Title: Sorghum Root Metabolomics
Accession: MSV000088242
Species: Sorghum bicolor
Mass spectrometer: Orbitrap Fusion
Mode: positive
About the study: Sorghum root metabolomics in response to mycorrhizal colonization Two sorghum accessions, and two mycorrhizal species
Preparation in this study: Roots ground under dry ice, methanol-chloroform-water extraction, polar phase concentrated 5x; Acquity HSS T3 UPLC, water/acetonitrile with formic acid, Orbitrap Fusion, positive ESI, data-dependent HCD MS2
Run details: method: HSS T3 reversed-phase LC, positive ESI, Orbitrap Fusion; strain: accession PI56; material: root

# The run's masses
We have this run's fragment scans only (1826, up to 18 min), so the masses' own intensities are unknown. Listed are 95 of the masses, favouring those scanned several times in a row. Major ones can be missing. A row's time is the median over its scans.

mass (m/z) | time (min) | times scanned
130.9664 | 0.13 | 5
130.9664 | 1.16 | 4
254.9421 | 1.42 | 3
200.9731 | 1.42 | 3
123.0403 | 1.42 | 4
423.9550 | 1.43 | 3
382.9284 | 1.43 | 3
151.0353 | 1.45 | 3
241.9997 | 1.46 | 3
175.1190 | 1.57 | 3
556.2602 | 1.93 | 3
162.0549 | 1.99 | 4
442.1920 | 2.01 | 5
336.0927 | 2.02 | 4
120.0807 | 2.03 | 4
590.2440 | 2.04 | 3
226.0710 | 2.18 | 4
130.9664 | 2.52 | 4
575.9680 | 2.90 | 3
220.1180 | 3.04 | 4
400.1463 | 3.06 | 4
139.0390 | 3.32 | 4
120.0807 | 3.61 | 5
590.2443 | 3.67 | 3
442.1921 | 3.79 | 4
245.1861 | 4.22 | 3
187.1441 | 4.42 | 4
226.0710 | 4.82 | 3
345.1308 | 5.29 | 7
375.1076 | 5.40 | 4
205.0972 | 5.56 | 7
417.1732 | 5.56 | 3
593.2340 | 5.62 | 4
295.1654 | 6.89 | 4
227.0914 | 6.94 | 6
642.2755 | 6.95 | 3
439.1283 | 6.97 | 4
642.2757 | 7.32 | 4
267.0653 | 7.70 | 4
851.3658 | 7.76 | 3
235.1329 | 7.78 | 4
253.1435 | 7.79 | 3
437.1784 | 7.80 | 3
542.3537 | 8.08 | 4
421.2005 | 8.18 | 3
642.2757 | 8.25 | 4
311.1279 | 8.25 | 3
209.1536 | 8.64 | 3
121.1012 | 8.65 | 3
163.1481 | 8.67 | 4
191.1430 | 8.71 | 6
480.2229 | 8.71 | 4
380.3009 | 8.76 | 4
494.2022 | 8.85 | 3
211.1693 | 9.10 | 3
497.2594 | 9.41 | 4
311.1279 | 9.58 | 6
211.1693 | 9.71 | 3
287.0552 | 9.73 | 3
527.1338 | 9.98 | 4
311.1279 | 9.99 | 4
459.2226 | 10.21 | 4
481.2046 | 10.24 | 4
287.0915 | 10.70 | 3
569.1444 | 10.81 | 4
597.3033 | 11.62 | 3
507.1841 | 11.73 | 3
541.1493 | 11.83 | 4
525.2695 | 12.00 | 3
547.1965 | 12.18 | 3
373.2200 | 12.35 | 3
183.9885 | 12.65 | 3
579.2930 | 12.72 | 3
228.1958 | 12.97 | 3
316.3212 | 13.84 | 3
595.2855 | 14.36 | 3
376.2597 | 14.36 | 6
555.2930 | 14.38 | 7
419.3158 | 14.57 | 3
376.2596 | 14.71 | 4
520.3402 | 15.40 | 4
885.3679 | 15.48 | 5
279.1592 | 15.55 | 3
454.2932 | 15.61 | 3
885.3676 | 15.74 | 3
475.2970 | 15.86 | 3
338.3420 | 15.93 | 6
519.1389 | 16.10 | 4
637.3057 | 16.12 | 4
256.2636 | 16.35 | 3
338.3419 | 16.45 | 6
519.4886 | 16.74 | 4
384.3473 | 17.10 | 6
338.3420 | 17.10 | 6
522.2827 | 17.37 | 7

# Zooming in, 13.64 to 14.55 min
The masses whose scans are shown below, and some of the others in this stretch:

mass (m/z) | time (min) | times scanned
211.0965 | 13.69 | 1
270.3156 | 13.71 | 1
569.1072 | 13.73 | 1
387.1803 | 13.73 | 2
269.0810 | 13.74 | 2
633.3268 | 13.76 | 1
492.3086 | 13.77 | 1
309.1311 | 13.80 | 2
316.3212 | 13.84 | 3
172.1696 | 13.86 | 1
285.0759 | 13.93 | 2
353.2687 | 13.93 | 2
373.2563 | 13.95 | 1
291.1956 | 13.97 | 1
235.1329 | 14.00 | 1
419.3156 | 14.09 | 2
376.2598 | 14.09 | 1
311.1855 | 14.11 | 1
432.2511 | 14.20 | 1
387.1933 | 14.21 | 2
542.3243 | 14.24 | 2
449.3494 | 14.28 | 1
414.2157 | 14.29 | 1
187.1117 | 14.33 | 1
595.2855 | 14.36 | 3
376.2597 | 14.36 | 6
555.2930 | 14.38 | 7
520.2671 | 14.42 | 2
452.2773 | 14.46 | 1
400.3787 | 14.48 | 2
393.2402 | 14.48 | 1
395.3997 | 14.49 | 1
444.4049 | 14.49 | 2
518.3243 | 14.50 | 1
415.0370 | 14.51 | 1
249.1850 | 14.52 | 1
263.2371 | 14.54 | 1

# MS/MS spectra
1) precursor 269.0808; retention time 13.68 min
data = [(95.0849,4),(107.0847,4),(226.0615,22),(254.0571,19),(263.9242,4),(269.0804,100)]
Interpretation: Ion formula C16H13O4+; adduct and structure open. (p = 1.00) Likely class: Flavonoids. Possibly formed in the source.

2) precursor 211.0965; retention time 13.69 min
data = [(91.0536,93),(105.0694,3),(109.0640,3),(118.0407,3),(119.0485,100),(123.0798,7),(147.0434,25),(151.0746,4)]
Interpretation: Fragments: 147.0434 C9H7O2+, 119.0485 C8H7O+, 91.0536 C7H7+. C11H15O4+; most likely C11H14O4 as [M+H]+. No structure assigned. (p = 0.96).
Structure candidates for C11H14O4 [M+H]+, most likely first: methyl 3-(5-methoxy-4-oxocyclohex-2-en-1-yl)prop-2-enoate, COC(=O)C=CC1C=CC(=O)C(OC)C1: 9% | COC(=O)C=CC1CC1C=CC(=O)OC: 4% | other: 87%

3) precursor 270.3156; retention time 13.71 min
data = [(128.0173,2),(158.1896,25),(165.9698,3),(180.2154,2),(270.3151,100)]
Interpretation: Ion formula C18H40N+; adduct and structure open. (p = 0.99) Likely class: Organonitrogen compounds.

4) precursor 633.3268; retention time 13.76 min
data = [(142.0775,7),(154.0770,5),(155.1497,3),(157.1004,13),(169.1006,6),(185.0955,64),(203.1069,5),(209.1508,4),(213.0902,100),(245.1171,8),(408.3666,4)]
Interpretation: Peaks explained: 213.0902 C14H13O2+, 185.0955 C13H13O+. Tentative composition C34H49O11+. (p = 0.63).
Structure candidates for C34H48O11 [M+H]+, most likely first: CC=C(C)C(=O)OC1C(C)=C2C(C1OC(=O)CCCCCCC)C(C)(OC(C)=O)CC(OC(=O)CCC)C13OC1(C)C(=O)OC23: 20% | other: 80%

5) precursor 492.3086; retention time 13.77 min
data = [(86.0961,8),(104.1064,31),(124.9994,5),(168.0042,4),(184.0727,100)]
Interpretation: Peaks explained: 184.0727 C5H15NO4P+, 124.9994 C2H6O4P+, 104.1064 C5H14NO+, 86.0961 C5H12N+. Fragments are those of a lysophosphatidylcholine. Mass fits LPC 16:2, C24H46NO7P, as [M+H]+. The chain is known only by its carbons and double bonds.

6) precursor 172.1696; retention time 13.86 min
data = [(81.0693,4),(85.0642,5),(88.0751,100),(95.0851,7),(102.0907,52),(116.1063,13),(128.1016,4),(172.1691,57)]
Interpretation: Assigned ions: 116.1063 C6H14NO+, 102.0907 C5H12NO+, 95.0851 C7H11+, 88.0751 C4H10NO+. C10H22NO+; most likely C10H21NO as [M+H]+. No structure assigned. (p = 0.99).
Structure candidates for C10H21NO [M+H]+, most likely first: Decanamide, CCCCCCCCCC(N)=O: 20% | other: 80%

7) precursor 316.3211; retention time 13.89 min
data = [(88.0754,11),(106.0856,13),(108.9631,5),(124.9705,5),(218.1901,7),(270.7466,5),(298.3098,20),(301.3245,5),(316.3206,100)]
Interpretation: Assigned product ions: 298.3098 C19H40NO+, 106.0856 C4H12NO2+, 88.0754 C4H10NO+. Ion formula C19H42NO2+; adduct and structure open. (p = 1.00)

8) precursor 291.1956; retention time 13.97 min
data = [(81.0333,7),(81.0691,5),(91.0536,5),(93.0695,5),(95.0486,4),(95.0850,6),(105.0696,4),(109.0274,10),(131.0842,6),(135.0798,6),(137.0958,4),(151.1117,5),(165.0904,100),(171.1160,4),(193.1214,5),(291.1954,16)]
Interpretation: Ion formula C18H27O3+; adduct and structure open. (p = 1.00)

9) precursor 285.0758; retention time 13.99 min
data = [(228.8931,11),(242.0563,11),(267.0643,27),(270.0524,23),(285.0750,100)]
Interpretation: C16H13O5+; most likely C16H12O5 as [M+H]+. No structure assigned. (p = 0.98)

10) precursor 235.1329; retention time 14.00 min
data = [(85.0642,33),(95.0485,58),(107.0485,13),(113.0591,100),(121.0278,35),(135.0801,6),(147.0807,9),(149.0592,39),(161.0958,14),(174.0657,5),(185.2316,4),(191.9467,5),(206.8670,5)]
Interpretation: Peaks explained: 113.0591 C6H9O2+, 95.0485 C6H7O+. Ion formula C14H19O3+; adduct and structure open. (p = 1.00)

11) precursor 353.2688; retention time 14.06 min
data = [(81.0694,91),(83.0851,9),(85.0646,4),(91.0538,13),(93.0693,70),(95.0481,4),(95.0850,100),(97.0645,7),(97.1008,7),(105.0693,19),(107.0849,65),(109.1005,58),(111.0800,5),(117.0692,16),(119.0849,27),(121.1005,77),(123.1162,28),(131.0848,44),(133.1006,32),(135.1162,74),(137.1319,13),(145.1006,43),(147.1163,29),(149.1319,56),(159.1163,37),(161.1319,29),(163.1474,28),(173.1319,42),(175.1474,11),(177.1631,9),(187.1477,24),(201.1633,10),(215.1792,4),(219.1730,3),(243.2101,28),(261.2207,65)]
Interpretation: Lipid MG 18:3 (C21H36O4, [M+H]+); chains and positions are not fixed. (p = 0.92)

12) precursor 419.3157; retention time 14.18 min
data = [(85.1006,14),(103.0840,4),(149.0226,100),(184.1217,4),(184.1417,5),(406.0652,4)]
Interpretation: C26H43O4+; most likely C26H42O4 as [M+H]+. No structure assigned. (p = 0.95) Likely class: Benzene and substituted derivatives.

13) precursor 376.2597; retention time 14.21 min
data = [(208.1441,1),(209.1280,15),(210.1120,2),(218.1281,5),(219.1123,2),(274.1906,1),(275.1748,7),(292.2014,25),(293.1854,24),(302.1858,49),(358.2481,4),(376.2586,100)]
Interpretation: Ion formula C21H34N3O3+; adduct and structure open. (p = 0.93)

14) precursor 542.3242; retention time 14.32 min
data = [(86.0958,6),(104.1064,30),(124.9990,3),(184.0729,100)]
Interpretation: lysophosphatidylcholine; LPC 20:5; C28H48NO7P; [M+H]+.

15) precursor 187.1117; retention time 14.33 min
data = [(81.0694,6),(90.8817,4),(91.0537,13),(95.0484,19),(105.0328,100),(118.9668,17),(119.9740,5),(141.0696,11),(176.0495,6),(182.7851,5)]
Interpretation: Ion formula C13H15O+; adduct and structure open. (p = 1.00)

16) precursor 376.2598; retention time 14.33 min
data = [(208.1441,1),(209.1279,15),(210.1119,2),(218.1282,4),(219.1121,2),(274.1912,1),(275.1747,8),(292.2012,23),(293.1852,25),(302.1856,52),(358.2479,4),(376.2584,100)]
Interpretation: Ion formula C21H34N3O3+; adduct and structure open. (p = 0.93)

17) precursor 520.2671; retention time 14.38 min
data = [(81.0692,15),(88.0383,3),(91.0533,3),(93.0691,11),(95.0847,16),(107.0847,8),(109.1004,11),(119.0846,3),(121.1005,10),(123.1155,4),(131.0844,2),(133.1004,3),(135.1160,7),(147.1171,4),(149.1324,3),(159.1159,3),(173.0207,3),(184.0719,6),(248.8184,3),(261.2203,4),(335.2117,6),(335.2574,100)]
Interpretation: Assigned ions: 335.2574 C21H35O3+, 95.0847 C7H11+, 81.0692 C6H9+. Ion formula C24H43NO9P+; adduct and structure open. (p = 0.99) Likely class: Glycerophospholipids.

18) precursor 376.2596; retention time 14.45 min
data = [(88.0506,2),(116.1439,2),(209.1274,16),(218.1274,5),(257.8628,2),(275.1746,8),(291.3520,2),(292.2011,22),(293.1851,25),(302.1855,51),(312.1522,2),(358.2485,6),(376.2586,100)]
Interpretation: Assigned product ions: 302.1855 C17H24N3O2+, 293.1851 C16H25N2O3+, 292.2011 C16H26N3O2+, 209.1274 C11H17N2O2+. Ion formula C21H34N3O3+; adduct and structure open. (p = 0.93)

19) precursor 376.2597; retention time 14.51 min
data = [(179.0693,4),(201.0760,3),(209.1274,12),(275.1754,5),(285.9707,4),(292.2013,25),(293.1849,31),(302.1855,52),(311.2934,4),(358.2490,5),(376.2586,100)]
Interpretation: Assigned product ions: 302.1855 C17H24N3O2+, 293.1849 C16H25N2O3+, 292.2013 C16H26N3O2+. Ion formula C21H34N3O3+; adduct and structure open. (p = 0.93)

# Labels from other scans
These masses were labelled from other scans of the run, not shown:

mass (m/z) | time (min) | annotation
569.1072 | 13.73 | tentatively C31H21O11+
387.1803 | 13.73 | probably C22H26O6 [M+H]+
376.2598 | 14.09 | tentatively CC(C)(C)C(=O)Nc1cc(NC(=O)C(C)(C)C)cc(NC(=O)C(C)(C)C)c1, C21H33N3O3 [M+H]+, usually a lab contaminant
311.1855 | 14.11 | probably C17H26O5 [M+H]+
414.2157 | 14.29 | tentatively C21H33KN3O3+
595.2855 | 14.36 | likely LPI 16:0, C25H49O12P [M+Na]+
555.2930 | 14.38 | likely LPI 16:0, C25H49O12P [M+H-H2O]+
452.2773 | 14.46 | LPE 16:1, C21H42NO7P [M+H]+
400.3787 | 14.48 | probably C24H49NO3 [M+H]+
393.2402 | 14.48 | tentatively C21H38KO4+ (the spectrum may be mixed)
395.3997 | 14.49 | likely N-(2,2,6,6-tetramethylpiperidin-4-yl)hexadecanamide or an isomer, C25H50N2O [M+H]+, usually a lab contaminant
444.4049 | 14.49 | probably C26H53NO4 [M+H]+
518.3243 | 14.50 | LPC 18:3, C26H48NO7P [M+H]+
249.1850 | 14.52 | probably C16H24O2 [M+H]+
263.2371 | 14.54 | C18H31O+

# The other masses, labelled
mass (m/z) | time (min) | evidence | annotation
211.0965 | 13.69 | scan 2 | probably C11H14O4 [M+H]+
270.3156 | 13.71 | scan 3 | C18H40N+
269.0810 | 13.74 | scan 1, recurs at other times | C16H13O4+ (perhaps background, or a peak's tail)
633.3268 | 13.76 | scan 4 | tentatively C34H49O11+
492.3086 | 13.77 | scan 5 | LPC 16:2, C24H46NO7P [M+H]+
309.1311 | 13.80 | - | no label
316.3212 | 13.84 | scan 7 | C19H42NO2+
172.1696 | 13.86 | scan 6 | probably C10H21NO [M+H]+
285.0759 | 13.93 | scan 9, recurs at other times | probably C16H12O5 [M+H]+ (perhaps background, or a peak's tail)
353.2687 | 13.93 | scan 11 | MG 18:3, C21H36O4 [M+H]+
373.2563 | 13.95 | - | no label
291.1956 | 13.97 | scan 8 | C18H27O3+
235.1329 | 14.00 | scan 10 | C14H19O3+
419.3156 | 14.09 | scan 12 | probably C26H42O4 [M+H]+
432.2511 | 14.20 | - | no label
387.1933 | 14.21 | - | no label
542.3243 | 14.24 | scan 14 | LPC 20:5, C28H48NO7P [M+H]+
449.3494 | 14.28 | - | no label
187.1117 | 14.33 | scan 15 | C13H15O+
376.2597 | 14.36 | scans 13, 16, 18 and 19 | C21H34N3O3+
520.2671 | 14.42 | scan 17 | C24H43NO9P+
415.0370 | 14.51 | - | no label